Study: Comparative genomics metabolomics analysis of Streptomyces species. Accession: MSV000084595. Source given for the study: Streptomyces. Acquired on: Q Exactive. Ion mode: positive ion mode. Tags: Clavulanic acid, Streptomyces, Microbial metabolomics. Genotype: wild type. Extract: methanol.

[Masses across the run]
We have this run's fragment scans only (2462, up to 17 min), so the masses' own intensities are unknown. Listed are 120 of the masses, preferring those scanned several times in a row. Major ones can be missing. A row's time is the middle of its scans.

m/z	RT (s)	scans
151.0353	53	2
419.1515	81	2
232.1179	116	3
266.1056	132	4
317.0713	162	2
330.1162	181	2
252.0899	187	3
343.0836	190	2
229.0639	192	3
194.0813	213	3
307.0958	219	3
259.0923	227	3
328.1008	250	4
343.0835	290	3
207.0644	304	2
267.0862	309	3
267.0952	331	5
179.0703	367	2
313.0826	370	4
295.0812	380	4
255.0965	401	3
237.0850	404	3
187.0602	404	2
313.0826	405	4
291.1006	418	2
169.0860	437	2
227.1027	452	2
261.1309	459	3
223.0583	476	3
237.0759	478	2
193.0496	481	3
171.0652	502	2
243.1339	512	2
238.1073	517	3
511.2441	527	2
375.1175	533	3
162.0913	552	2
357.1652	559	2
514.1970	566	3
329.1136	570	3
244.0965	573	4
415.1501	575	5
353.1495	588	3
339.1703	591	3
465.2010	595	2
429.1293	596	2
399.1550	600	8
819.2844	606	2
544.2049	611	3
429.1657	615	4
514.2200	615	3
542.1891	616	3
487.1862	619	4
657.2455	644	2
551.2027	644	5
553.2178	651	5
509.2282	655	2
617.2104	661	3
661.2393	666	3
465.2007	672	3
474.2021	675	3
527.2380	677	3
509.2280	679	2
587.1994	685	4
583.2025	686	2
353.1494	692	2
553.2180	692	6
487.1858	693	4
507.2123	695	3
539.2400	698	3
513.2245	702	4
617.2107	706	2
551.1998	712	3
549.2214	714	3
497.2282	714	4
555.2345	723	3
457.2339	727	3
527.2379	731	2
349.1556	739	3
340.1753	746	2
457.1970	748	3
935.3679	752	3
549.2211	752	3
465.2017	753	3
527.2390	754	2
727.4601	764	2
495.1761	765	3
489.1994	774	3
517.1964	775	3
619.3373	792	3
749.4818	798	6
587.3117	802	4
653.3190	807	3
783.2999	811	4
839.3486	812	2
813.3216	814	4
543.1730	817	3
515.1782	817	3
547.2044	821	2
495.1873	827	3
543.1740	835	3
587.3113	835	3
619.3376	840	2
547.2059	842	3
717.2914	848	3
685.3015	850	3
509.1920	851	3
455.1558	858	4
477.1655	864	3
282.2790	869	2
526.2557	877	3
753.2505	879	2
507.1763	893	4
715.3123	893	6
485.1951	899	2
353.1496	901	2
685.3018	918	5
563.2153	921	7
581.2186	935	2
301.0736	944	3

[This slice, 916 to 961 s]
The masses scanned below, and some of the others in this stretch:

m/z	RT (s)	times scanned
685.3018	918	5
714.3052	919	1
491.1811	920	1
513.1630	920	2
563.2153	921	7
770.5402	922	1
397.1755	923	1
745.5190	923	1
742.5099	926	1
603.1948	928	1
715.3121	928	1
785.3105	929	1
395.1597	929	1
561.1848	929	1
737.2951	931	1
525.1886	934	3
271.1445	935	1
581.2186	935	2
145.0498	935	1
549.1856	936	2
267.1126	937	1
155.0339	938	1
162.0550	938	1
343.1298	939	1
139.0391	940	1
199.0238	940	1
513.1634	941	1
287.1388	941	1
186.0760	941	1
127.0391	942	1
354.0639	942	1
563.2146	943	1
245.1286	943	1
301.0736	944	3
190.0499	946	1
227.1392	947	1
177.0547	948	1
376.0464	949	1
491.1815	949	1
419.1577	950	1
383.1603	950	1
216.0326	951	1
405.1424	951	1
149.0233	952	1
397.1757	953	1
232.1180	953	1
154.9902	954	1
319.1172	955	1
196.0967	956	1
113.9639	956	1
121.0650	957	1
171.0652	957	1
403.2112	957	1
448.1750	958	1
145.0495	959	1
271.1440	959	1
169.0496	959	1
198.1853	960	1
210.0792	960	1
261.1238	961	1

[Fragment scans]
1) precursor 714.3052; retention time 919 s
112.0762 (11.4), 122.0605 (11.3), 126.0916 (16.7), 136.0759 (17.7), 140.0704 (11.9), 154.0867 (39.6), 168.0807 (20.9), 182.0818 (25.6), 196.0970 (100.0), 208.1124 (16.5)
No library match. Ranked ion formulas (unconfirmed): C36H48N3O10S+, score 0.10; C44H44NO8+, score 0.10. Fragments with one fitting formula: 154.0867 C8H12NO2+, 136.0759 C8H10NO+, 126.0916 C7H12NO+, 122.0605 C7H8NO+, 112.0762 C6H10NO+. Commonly read as 136.0759 (tyrosine immonium), though other structures fit.

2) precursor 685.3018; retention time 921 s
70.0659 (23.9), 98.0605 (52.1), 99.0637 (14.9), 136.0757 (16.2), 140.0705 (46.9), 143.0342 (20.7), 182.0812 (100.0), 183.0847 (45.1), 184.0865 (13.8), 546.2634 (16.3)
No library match. Formula: undetermined. Fragments with one fitting formula: 143.0342 C6H7O4+, 140.0705 C7H10NO2+, 136.0757 C8H10NO+, 98.0605 C5H8NO+. Commonly read as 136.0757 (tyrosine immonium), though other structures fit.

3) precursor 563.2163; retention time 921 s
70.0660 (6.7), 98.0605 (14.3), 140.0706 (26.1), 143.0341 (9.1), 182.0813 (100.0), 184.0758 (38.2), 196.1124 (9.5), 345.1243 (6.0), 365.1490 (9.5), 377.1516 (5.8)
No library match. Formula: undetermined. Fragments with one fitting formula: 143.0341 C6H7O4+, 140.0706 C7H10NO2+, 98.0605 C5H8NO+.

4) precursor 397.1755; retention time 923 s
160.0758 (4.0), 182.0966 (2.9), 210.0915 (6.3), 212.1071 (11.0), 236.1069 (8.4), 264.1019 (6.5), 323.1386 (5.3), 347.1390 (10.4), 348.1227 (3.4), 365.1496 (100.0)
Ion C22H25N2O5+, likely [M+H]+ of C22H24N2O5; structure open.
Peak assignments:
- 210.0915 = C14H12NO+
- 212.1071 = C14H14NO+
- 236.1069 = C16H14NO+
- 264.1019 = C17H14NO2+
- 347.1390 = C21H19N2O3+
- 365.1496 = C21H21N2O4+

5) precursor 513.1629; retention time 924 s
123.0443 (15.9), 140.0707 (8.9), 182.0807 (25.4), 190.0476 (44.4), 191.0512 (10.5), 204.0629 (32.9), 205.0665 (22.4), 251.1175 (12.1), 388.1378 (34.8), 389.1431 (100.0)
Ion formula C27H26N2NaO7+; adduct and structure open. This ion alone may not settle the call.

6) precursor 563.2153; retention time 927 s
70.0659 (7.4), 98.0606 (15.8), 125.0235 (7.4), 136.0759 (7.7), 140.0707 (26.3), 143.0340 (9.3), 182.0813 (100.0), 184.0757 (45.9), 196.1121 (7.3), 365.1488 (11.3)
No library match. Formula: undetermined. Fragments with one fitting formula: 143.0340 C6H7O4+, 140.0707 C7H10NO2+, 136.0759 C8H10NO+, 125.0235 C6H5O3+, 98.0606 C5H8NO+.

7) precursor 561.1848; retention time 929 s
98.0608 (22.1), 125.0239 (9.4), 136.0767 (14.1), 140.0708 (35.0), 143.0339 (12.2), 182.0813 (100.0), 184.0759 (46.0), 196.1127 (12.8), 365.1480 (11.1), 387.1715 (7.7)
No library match. Formula: undetermined. Fragments with one fitting formula: 143.0339 C6H7O4+, 140.0708 C7H10NO2+, 125.0239 C6H5O3+.

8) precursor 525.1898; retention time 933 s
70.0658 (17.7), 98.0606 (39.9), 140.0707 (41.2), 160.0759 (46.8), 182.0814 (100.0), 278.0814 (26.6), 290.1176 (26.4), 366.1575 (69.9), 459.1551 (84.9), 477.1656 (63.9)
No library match. Formula: undetermined. Fragments with one fitting formula: 140.0707 C7H10NO2+, 98.0606 C5H8NO+.

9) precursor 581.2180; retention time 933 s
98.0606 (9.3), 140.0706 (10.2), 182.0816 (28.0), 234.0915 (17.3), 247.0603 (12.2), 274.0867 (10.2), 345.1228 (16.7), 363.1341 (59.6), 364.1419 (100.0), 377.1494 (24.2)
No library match. Formula: undetermined. Fragments with one fitting formula: 140.0706 C7H10NO2+, 98.0606 C5H8NO+.

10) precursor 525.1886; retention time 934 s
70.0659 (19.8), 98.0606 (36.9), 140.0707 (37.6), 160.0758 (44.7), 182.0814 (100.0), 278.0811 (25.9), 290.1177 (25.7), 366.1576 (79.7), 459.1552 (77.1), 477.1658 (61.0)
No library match. Formula: undetermined. Fragments with one fitting formula: 140.0707 C7H10NO2+, 98.0606 C5H8NO+.

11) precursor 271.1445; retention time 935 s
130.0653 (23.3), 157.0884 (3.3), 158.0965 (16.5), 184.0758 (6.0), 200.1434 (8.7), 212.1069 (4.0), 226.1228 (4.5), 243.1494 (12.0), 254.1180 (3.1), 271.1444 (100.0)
Ion formula C16H19N2O2+; adduct and structure open.
Peak assignments:
- 130.0653 = C9H8N+
- 157.0884 = C11H11N+•
- 158.0965 = C11H12N+
- 184.0758 = C12H10NO+
- 200.1434 = C14H18N+
- 212.1069 = C14H14NO+
- 226.1228 = C15H16NO+
- 243.1494 = C15H19N2O+
- 254.1180 = C16H16NO2+
- 271.1444 = C16H19N2O2+ (precursor)

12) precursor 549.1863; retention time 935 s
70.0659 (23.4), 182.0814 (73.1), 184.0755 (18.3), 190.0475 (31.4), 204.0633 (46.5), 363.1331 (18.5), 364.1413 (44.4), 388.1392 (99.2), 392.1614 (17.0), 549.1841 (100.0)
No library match. Formula: undetermined.

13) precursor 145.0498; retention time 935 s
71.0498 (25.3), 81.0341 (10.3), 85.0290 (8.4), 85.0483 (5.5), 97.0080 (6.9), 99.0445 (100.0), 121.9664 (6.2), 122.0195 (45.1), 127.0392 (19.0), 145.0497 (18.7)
Ion formula C6H9O4+; adduct and structure open.
Peak assignments:
- 71.0498 = C4H7O+
- 81.0341 = C5H5O+
- 85.0290 = C4H5O2+
- 99.0445 = C5H7O2+
- 127.0392 = C6H7O3+
- 145.0497 = C6H9O4+ (precursor)

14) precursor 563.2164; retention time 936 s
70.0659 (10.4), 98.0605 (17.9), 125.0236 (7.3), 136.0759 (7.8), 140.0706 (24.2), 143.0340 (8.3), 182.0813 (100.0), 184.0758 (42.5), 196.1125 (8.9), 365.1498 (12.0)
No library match. Formula: undetermined. Fragments with one fitting formula: 143.0340 C6H7O4+, 140.0706 C7H10NO2+, 136.0759 C8H10NO+, 125.0236 C6H5O3+, 98.0605 C5H8NO+.

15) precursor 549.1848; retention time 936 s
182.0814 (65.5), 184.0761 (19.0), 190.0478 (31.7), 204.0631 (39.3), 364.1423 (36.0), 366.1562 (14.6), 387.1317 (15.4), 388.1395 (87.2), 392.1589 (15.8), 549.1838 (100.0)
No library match. Ranked ion formulas (unconfirmed): C27H30N2NaO9+, score 0.08. Mass differences fit C6H10O5 to 387.1317.

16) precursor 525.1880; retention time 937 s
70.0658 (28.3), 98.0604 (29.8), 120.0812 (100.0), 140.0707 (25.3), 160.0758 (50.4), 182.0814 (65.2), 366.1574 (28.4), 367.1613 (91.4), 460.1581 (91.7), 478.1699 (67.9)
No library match. Formula: undetermined. Fragments with one fitting formula: 140.0707 C7H10NO2+, 120.0812 C8H10N+, 98.0604 C5H8NO+. Commonly read as 120.0812 (phenylalanine immonium), though other structures fit.

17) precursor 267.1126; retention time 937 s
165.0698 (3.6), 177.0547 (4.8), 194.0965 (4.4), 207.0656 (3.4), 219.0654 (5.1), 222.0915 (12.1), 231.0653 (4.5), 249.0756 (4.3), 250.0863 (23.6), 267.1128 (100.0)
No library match. Ranked ion formulas (unconfirmed): C16H15N2O2+, score 0.92. Top candidate: [M+H]+ of C16H14N2O2. Under C16H15N2O2+: assigned ions: 250.0863 C16H12NO2+, 222.0915 C15H12NO+, 194.0965 C14H12N+, 165.0698 C13H9+. Mass differences fit NH3 to 250.0863, CH3NO to 222.0915.

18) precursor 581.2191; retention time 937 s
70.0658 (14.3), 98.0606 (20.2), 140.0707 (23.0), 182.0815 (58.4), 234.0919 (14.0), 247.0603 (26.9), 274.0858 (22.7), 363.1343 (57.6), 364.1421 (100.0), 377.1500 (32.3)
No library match. Formula: undetermined. Fragments with one fitting formula: 140.0707 C7H10NO2+, 98.0606 C5H8NO+.

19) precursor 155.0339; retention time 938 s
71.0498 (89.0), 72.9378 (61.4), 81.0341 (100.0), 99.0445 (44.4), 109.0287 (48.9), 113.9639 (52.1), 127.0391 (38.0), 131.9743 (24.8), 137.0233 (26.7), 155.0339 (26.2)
Ion formula C7H7O4+; adduct and structure open. May be an in-source fragment.
Peak assignments:
- 71.0498 = C4H7O+
- 81.0341 = C5H5O+
- 99.0445 = C5H7O2+
- 109.0287 = C6H5O2+
- 127.0391 = C6H7O3+
- 137.0233 = C7H5O3+
- 155.0339 = C7H7O4+ (precursor)

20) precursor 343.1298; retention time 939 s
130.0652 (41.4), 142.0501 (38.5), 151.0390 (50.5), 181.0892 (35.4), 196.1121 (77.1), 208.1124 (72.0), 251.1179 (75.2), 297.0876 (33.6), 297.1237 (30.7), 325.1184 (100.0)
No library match. Ranked ion formulas (unconfirmed): C18H19N2O5+, score 0.50. Mass differences fit C2H6O to 297.0876. Fragments with one fitting formula: 151.0390 C8H7O3+, 142.0501 C6H8NO3+, 130.0652 C9H8N+. Commonly read as 130.0652 (indole methylene), though other structures fit.

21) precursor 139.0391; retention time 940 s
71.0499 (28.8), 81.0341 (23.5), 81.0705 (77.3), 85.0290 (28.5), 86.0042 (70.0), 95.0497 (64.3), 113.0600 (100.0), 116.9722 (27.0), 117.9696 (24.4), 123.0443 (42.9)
Ion formula probably C7H7O3+. Much of the strong signal is not assigned to this ion.

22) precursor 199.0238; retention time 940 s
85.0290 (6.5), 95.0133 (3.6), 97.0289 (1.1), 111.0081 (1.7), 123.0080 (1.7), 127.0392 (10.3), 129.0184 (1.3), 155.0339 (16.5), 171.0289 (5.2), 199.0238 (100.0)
Ion formula C8H7O6+; adduct and structure open.
Peak assignments:
- 85.0290 = C4H5O2+
- 95.0133 = C5H3O2+
- 97.0289 = C5H5O2+
- 111.0081 = C5H3O3+
- 127.0392 = C6H7O3+
- 129.0184 = C5H5O4+
- 155.0339 = C7H7O4+
- 171.0289 = C7H7O5+
- 199.0238 = C8H7O6+ (precursor)

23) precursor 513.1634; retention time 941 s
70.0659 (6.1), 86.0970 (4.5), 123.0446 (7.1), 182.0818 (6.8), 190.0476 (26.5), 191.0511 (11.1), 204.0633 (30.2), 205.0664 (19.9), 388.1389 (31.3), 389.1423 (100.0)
Ion formula probably C27H26N2NaO7+. This ion alone may not settle the call.

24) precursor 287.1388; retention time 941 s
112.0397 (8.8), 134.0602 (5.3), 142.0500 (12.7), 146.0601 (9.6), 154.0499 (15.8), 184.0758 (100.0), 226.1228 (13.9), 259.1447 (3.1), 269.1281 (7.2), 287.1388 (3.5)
Best formula C16H18N2O3 as [M+H]+; not identified further.
Peak assignments:
- 112.0397 = C5H6NO2+
- 134.0602 = C8H8NO+
- 142.0500 = C6H8NO3+
- 146.0601 = C9H8NO+
- 154.0499 = C7H8NO3+
- 184.0758 = C12H10NO+
- 226.1228 = C15H16NO+
- 269.1281 = C16H17N2O2+
- 287.1388 = C16H19N2O3+ (precursor)

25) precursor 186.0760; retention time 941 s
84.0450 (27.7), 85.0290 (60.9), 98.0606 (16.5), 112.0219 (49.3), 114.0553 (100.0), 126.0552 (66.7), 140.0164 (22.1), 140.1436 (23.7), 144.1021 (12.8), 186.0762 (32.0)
Ion formula C8H12NO4+; adduct and structure open.
Peak assignments:
- 84.0450 = C4H6NO+
- 85.0290 = C4H5O2+
- 98.0606 = C5H8NO+
- 114.0553 = C5H8NO2+
- 126.0552 = C6H8NO2+
- 186.0762 = C8H12NO4+ (precursor)

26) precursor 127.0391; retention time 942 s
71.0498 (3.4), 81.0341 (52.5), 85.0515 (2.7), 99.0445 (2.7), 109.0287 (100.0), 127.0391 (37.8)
Ion formula C6H7O3+; adduct and structure open. May be an in-source fragment.
Peak assignments:
- 81.0341 = C5H5O+
- 109.0287 = C6H5O2+
- 127.0391 = C6H7O3+ (precursor)

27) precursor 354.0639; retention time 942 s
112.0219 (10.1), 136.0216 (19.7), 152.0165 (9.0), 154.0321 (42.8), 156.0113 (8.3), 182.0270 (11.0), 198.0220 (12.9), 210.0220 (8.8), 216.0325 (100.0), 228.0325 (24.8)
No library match. Ranked ion formulas (unconfirmed): C15H16NO7S+, score 0.88. Top candidate: [M+H]+ of C15H15NO7S. Under C15H16NO7S+: fragment formulas: 228.0325 C9H10NO4S+, 216.0325 C8H10NO4S+, 210.0220 C9H8NO3S+, 198.0220 C8H8NO3S+, 182.0270 C8H8NO2S+, 156.0113 C6H6NO2S+, 154.0321 C7H8NOS+, 152.0165 C7H6NOS+, 136.0216 C7H6NS+, 112.0219 C5H6NS+.

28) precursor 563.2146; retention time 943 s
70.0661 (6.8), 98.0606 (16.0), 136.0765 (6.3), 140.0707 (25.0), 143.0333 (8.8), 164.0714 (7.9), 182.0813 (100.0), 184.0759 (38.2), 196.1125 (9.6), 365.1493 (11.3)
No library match. Formula: undetermined. Fragments with one fitting formula: 140.0707 C7H10NO2+, 136.0765 C8H10NO+, 98.0606 C5H8NO+.

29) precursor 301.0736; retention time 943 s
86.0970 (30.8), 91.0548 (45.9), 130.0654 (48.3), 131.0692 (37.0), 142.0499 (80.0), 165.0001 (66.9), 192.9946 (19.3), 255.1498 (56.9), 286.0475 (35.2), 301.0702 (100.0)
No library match. Formula: undetermined. Fragments with one fitting formula: 130.0654 C9H8N+, 91.0548 C7H7+, 86.0970 C5H12N+. Commonly read as 130.0654 (indole methylene), 91.0548 (benzyl or tropylium), though other structures fit.

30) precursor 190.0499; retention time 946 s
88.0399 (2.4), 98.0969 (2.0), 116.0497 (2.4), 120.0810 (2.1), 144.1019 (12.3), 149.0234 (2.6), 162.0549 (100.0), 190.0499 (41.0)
Ion C10H8NO3+, likely [M+H]+ of C10H7NO3; structure open. Class: Quinolines and derivatives.
Peak assignments:
- 162.0549 = C9H8NO2+
- 190.0499 = C10H8NO3+ (precursor)

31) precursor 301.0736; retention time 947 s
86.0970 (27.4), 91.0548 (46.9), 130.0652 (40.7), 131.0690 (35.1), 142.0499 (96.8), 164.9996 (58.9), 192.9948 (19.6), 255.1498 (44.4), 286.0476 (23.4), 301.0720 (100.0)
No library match. Formula: undetermined. Fragments with one fitting formula: 130.0652 C9H8N+, 91.0548 C7H7+, 86.0970 C5H12N+. Commonly read as 130.0652 (indole methylene), 91.0548 (benzyl or tropylium), though other structures fit.

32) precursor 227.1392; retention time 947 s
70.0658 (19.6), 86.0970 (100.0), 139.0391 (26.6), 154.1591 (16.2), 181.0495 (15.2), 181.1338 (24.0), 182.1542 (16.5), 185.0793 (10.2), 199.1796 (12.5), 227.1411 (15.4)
Ion C11H19N2O3+, likely [M+H]+ of C11H18N2O3; structure open. Class: Carboxylic acids and derivatives.
Peak assignments:
- 70.0658 = C4H8N+
- 86.0970 = C5H12N+
- 139.0391 = C7H7O3+
- 181.1338 = C10H17N2O+
- 227.1411 = C11H19N2O3+ (precursor)

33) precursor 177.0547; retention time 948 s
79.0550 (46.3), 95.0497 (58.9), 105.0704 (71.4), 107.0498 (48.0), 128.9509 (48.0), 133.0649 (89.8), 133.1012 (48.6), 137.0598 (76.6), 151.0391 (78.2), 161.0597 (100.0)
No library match. Formula: undetermined. Mass differences fit CO2 to 133.0649. Fragments with one fitting formula: 107.0498 C7H7O+, 105.0704 C8H9+, 95.0497 C6H7O+.

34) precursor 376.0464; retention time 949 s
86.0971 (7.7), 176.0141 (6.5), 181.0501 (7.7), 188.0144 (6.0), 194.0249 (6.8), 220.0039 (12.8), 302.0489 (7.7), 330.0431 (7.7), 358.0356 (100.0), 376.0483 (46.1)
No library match. Ranked ion formulas (unconfirmed): C15H15NNaO7S+, score 0.51; C12H19KNO8S+, score 0.13. Top candidate: [M+Na]+ of C15H15NO7S. Under C15H15NNaO7S+: peaks explained: 358.0356 C15H13NNaO6S+, 302.0489 C15H12NO4S+, 181.0501 C9H9O4+. Mass differences fit H2O to 358.0356.

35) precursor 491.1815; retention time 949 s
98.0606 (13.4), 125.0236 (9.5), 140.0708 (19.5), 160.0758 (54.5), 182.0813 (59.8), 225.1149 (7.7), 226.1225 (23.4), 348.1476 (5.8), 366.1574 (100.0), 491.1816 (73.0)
Ion C27H27N2O7+, likely [M+H]+ of C27H26N2O7; structure open.
Peak assignments:
- 98.0606 = C5H8NO+
- 125.0236 = C6H5O3+
- 140.0708 = C7H10NO2+
- 160.0758 = C10H10NO+
- 182.0813 = C9H12NO3+
- 226.1225 = C15H16NO+
- 366.1574 = C21H22N2O4+•
- 491.1816 = C27H27N2O7+ (precursor)

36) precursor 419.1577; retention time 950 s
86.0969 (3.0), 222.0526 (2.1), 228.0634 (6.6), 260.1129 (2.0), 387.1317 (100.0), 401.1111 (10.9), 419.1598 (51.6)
Ion C22H24N2NaO5+, likely [M+Na]+ of C22H24N2O5; structure open. This ion alone may not settle the call.
Peak assignments:
- 228.0634 = C11H11NNaO3+
- 387.1317 = C21H20N2NaO4+
- 419.1598 = C22H24N2NaO5+ (precursor)

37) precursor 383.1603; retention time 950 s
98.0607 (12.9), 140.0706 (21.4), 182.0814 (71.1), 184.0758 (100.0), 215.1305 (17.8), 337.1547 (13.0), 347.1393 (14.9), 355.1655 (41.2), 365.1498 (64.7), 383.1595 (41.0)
Best formula C21H22N2O5 as [M+H]+; not identified further.
Peak assignments:
- 98.0607 = C5H8NO+
- 140.0706 = C7H10NO2+
- 182.0814 = C9H12NO3+
- 184.0758 = C12H10NO+
- 215.1305 = C14H17NO+•
- 337.1547 = C20H21N2O3+
- 347.1393 = C21H19N2O3+
- 355.1655 = C20H23N2O4+
- 365.1498 = C21H21N2O4+
- 383.1595 = C21H23N2O5+ (precursor)

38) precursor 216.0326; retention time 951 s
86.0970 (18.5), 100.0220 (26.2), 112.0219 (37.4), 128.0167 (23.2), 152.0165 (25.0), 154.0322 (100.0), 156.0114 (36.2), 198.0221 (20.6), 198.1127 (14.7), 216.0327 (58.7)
Ion C8H10NO4S+, likely [M+H]+ of C8H9NO4S; structure open.
Possible structures for C8H9NO4S [M+H]+ (probability):
- 0.13 O=C(O)C1=C(CO)CSC2CC(=O)N12
- 0.04 2-(thiophen-2-ylamino)butanedioic acid, O=C(O)CC(Nc1cccs1)C(=O)O
- 0.03 O=C(O)C1C(=CCO)SC2CC(=O)N21
- 0.80 none of these
Peak assignments:
- 100.0220 = C4H6NS+
- 112.0219 = C5H6NS+
- 128.0167 = C5H6NOS+
- 152.0165 = C7H6NOS+
- 154.0322 = C7H8NOS+
- 156.0114 = C6H6NO2S+
- 198.0221 = C8H8NO3S+
- 216.0327 = C8H10NO4S+ (precursor)

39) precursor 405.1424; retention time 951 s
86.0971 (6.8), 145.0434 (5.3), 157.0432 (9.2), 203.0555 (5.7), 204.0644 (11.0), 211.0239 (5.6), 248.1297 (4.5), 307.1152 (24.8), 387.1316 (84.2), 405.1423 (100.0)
Comes out with scan 37, and the two masses fit one molecule, C21H22N2O5, as [M+H]+ there and [M+Na]+ here. So this ion is probably C21H22N2NaO5+.
Peak assignments:
- 86.0971 = C5H12N+
- 204.0644 = C9H11NNaO3+
- 248.1297 = C14H18NO3+
- 387.1316 = C21H20N2NaO4+
- 405.1423 = C21H22N2NaO5+ (precursor)

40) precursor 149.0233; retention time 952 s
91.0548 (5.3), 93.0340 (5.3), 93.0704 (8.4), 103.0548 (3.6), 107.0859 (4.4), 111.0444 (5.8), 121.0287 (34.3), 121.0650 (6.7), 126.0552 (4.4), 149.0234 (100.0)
Ion formula C8H5O3+; adduct and structure open.
Peak assignments:
- 93.0340 = C6H5O+
- 121.0287 = C7H5O2+
- 149.0234 = C8H5O3+ (precursor)

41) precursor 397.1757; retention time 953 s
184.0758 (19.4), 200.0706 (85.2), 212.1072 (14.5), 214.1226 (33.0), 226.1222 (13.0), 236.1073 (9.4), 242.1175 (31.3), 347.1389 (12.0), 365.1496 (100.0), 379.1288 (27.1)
Appears at about the same time as scan 36, and together they fit one molecule, C22H24N2O5, as [M+Na]+ there and [M+H]+ here. That would make the ion C22H25N2O5+.
Peak assignments:
- 184.0758 = C12H10NO+
- 200.0706 = C12H10NO2+
- 212.1072 = C14H14NO+
- 214.1226 = C14H16NO+
- 226.1222 = C15H16NO+
- 236.1073 = C16H14NO+
- 242.1175 = C15H16NO2+
- 347.1389 = C21H19N2O3+
- 365.1496 = C21H21N2O4+

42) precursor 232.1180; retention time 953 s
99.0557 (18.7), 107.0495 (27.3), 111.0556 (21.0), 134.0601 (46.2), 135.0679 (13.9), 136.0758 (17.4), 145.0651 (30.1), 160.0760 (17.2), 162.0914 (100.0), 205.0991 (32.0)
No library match. Formula: undetermined. Fragments with one fitting formula: 111.0556 C5H7N2O+, 99.0557 C4H7N2O+.

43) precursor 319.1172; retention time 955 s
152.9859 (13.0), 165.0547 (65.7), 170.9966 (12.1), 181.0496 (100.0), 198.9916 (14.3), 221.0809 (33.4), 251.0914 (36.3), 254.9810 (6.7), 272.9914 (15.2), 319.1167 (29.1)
Formula C17H18O6, ion [M+H]+. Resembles Dechlorogriseofulvin (COC1=CC(=O)CC(C)C12Oc1cc(OC)cc(OC)c1C2=O) but not peak for peak; possibly an isomer. Belongs to Organoheterocyclic compounds / Benzofurans.
Peak assignments:
- 165.0547 = C9H9O3+
- 181.0496 = C9H9O4+
- 221.0809 = C12H13O4+
- 251.0914 = C13H15O5+
- 319.1167 = C17H19O6+ (precursor)

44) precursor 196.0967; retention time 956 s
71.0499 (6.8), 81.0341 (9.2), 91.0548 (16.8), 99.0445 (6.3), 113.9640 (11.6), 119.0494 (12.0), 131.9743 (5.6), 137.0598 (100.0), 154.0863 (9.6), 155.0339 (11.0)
Ion formula C10H14NO3+; adduct and structure open.
Peak assignments:
- 71.0499 = C4H7O+
- 81.0341 = C5H5O+
- 91.0548 = C7H7+
- 99.0445 = C5H7O2+
- 119.0494 = C8H7O+
- 137.0598 = C8H9O2+
- 154.0863 = C8H12NO2+

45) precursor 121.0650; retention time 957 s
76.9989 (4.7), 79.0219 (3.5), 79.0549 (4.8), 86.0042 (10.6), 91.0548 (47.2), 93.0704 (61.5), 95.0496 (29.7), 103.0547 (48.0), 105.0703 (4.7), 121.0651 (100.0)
Ion formula C8H9O+; adduct and structure open. Class: Benzene and substituted derivatives.
Peak assignments:
- 79.0549 = C6H7+
- 91.0548 = C7H7+
- 93.0704 = C7H9+
- 95.0496 = C6H7O+
- 103.0547 = C8H7+
- 121.0651 = C8H9O+ (precursor)

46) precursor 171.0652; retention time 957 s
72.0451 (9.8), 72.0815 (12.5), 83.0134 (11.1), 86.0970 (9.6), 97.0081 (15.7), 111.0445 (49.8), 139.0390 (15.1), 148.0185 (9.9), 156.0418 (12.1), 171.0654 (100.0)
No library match. Formula: undetermined. Mass differences fit CH4O to 139.0390, C2H4O2 to 111.0445. Fragments with one fitting formula: 139.0390 C7H7O3+, 111.0445 C6H7O2+, 83.0134 C4H3O2+.

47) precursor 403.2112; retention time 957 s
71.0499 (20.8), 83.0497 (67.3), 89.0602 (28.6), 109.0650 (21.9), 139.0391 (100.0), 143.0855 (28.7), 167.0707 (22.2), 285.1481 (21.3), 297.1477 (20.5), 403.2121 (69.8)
[M+H]+ of C23H30O6. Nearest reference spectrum Citreoviridin, COc1cc(=O)oc(C=CC=CC=CC(C)=CC2(C)OC(C)C(C)(O)C2O)c1C; the fit is partial, so an isomer is as likely. The spectrum does not separate it from Citreoviridin 1b (COc1cc(C=CC=CC=CC(C)=CC2(C)OC(C)C(C)(O)C2O)oc(=O)c1C). (Organoheterocyclic compounds / Pyrans).
Peak assignments:
- 71.0499 = C4H7O+
- 83.0497 = C5H7O+
- 109.0650 = C7H9O+
- 139.0391 = C7H7O3+
- 143.0855 = C11H11+
- 167.0707 = C9H11O3+
- 403.2121 = C23H31O6+ (precursor)

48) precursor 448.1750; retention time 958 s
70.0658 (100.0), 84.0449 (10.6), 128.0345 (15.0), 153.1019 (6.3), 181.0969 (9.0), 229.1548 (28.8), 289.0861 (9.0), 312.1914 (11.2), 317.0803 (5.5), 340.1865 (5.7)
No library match. Formula: undetermined. Fragments with one fitting formula: 128.0345 C5H6NO3+, 84.0449 C4H6NO+.

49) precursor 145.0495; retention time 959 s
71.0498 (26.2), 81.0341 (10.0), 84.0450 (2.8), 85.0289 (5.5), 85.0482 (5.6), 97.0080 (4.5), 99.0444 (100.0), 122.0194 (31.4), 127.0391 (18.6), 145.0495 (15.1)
Ion formula C6H9O4+; adduct and structure open.
Peak assignments:
- 71.0498 = C4H7O+
- 81.0341 = C5H5O+
- 85.0289 = C4H5O2+
- 99.0444 = C5H7O2+
- 127.0391 = C6H7O3+
- 145.0495 = C6H9O4+ (precursor)

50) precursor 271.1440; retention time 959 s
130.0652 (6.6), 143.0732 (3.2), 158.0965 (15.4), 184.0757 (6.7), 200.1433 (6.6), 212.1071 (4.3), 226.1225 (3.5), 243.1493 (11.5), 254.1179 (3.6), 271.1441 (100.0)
The ion is best explained as C16H19N2O2+.
Peak assignments:
- 130.0652 = C9H8N+
- 143.0732 = C10H9N+•
- 158.0965 = C11H12N+
- 184.0757 = C12H10NO+
- 200.1433 = C14H18N+
- 212.1071 = C14H14NO+
- 226.1225 = C15H16NO+
- 243.1493 = C15H19N2O+
- 254.1179 = C16H16NO2+
- 271.1441 = C16H19N2O2+ (precursor)

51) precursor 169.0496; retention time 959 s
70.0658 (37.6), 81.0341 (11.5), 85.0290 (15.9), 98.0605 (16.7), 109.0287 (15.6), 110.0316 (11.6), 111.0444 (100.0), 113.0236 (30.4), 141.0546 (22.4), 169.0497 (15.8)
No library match. Formula: undetermined. Mass differences fit CO to 141.0546, C2H4O2 to 109.0287. Fragments with one fitting formula: 141.0546 C7H9O3+, 113.0236 C5H5O3+, 111.0444 C6H7O2+, 109.0287 C6H5O2+, 85.0290 C4H5O2+, 81.0341 C5H5O+.

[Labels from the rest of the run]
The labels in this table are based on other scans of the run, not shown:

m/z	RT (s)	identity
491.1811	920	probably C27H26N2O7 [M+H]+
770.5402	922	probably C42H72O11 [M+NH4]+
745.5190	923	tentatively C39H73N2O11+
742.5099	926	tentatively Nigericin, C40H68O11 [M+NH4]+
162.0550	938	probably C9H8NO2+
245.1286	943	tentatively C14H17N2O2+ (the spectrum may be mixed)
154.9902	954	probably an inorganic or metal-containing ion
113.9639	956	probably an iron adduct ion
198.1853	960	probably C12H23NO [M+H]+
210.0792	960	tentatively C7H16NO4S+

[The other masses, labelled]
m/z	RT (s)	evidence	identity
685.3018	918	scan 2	unknown
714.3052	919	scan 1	unknown
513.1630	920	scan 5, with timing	probably [M+Na]+ of the molecule that gives 491.1811 (C27H26N2O7)
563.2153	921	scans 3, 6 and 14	unknown
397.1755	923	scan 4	probably C22H24N2O5 [M+H]+
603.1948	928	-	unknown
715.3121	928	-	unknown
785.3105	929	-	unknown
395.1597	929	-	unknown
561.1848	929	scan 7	unknown
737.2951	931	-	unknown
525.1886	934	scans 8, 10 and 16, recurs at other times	unknown (perhaps background, or a peak's tail)
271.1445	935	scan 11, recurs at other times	C16H19N2O2+ (perhaps background, or a peak's tail)
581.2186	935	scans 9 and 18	unknown
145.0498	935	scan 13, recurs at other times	C6H9O4+ (perhaps background, or a peak's tail)
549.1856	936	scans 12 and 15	unknown
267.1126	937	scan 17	unknown
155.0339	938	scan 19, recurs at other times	C7H7O4+ (perhaps background, or a peak's tail)
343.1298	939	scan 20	unknown
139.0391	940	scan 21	tentatively C7H7O3+ (the spectrum may be mixed)
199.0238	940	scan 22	C8H7O6+
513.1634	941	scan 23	tentatively C27H26N2NaO7+
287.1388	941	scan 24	probably C16H18N2O3 [M+H]+
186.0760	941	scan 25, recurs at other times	C8H12NO4+ (perhaps background, or a peak's tail)
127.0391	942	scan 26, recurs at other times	C6H7O3+ (perhaps background, or a peak's tail)
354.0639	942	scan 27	unknown
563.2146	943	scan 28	unknown
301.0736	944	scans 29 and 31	unknown
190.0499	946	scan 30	probably C10H7NO3 [M+H]+
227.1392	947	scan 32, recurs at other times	probably C11H18N2O3 [M+H]+ (perhaps background, or a peak's tail)
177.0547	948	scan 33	unknown
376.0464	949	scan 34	unknown
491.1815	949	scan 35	probably C27H26N2O7 [M+H]+
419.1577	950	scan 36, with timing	probably [M+Na]+ of the molecule that gives 397.1757 (C22H24N2O5)
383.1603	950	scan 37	probably C21H22N2O5 [M+H]+
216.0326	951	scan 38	probably C8H9NO4S [M+H]+
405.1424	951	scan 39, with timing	probably [M+Na]+ of the molecule that gives 383.1603 (C21H22N2O5)
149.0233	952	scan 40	C8H5O3+
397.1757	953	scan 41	probably C22H24N2O5 [M+H]+
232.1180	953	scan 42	unknown
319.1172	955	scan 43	tentatively Dechlorogriseofulvin or an isomer, C17H18O6 [M+H]+
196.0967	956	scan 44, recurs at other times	C10H14NO3+ (perhaps background, or a peak's tail)
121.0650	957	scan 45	C8H9O+
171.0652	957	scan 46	unknown
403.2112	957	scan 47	tentatively Citreoviridin or an isomer, C23H30O6 [M+H]+
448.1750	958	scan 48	unknown
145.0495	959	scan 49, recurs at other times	C6H9O4+ (perhaps background, or a peak's tail)
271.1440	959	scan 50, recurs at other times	C16H19N2O2+ (perhaps background, or a peak's tail)
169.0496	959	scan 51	unknown
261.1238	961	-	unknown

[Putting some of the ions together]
- At 920 s, 2 masses probably come from one molecule, C27H26N2O7: 491.1811 [M+H]+ and 513.1630 [M+Na]+.
- At 950 s, 2 masses probably come from one molecule, C21H22N2O5: 383.1603 [M+H]+ and 405.1424 [M+Na]+.
- At 953 s, 2 masses probably come from one molecule, C22H24N2O5: 397.1757 [M+H]+ and 419.1577 [M+Na]+.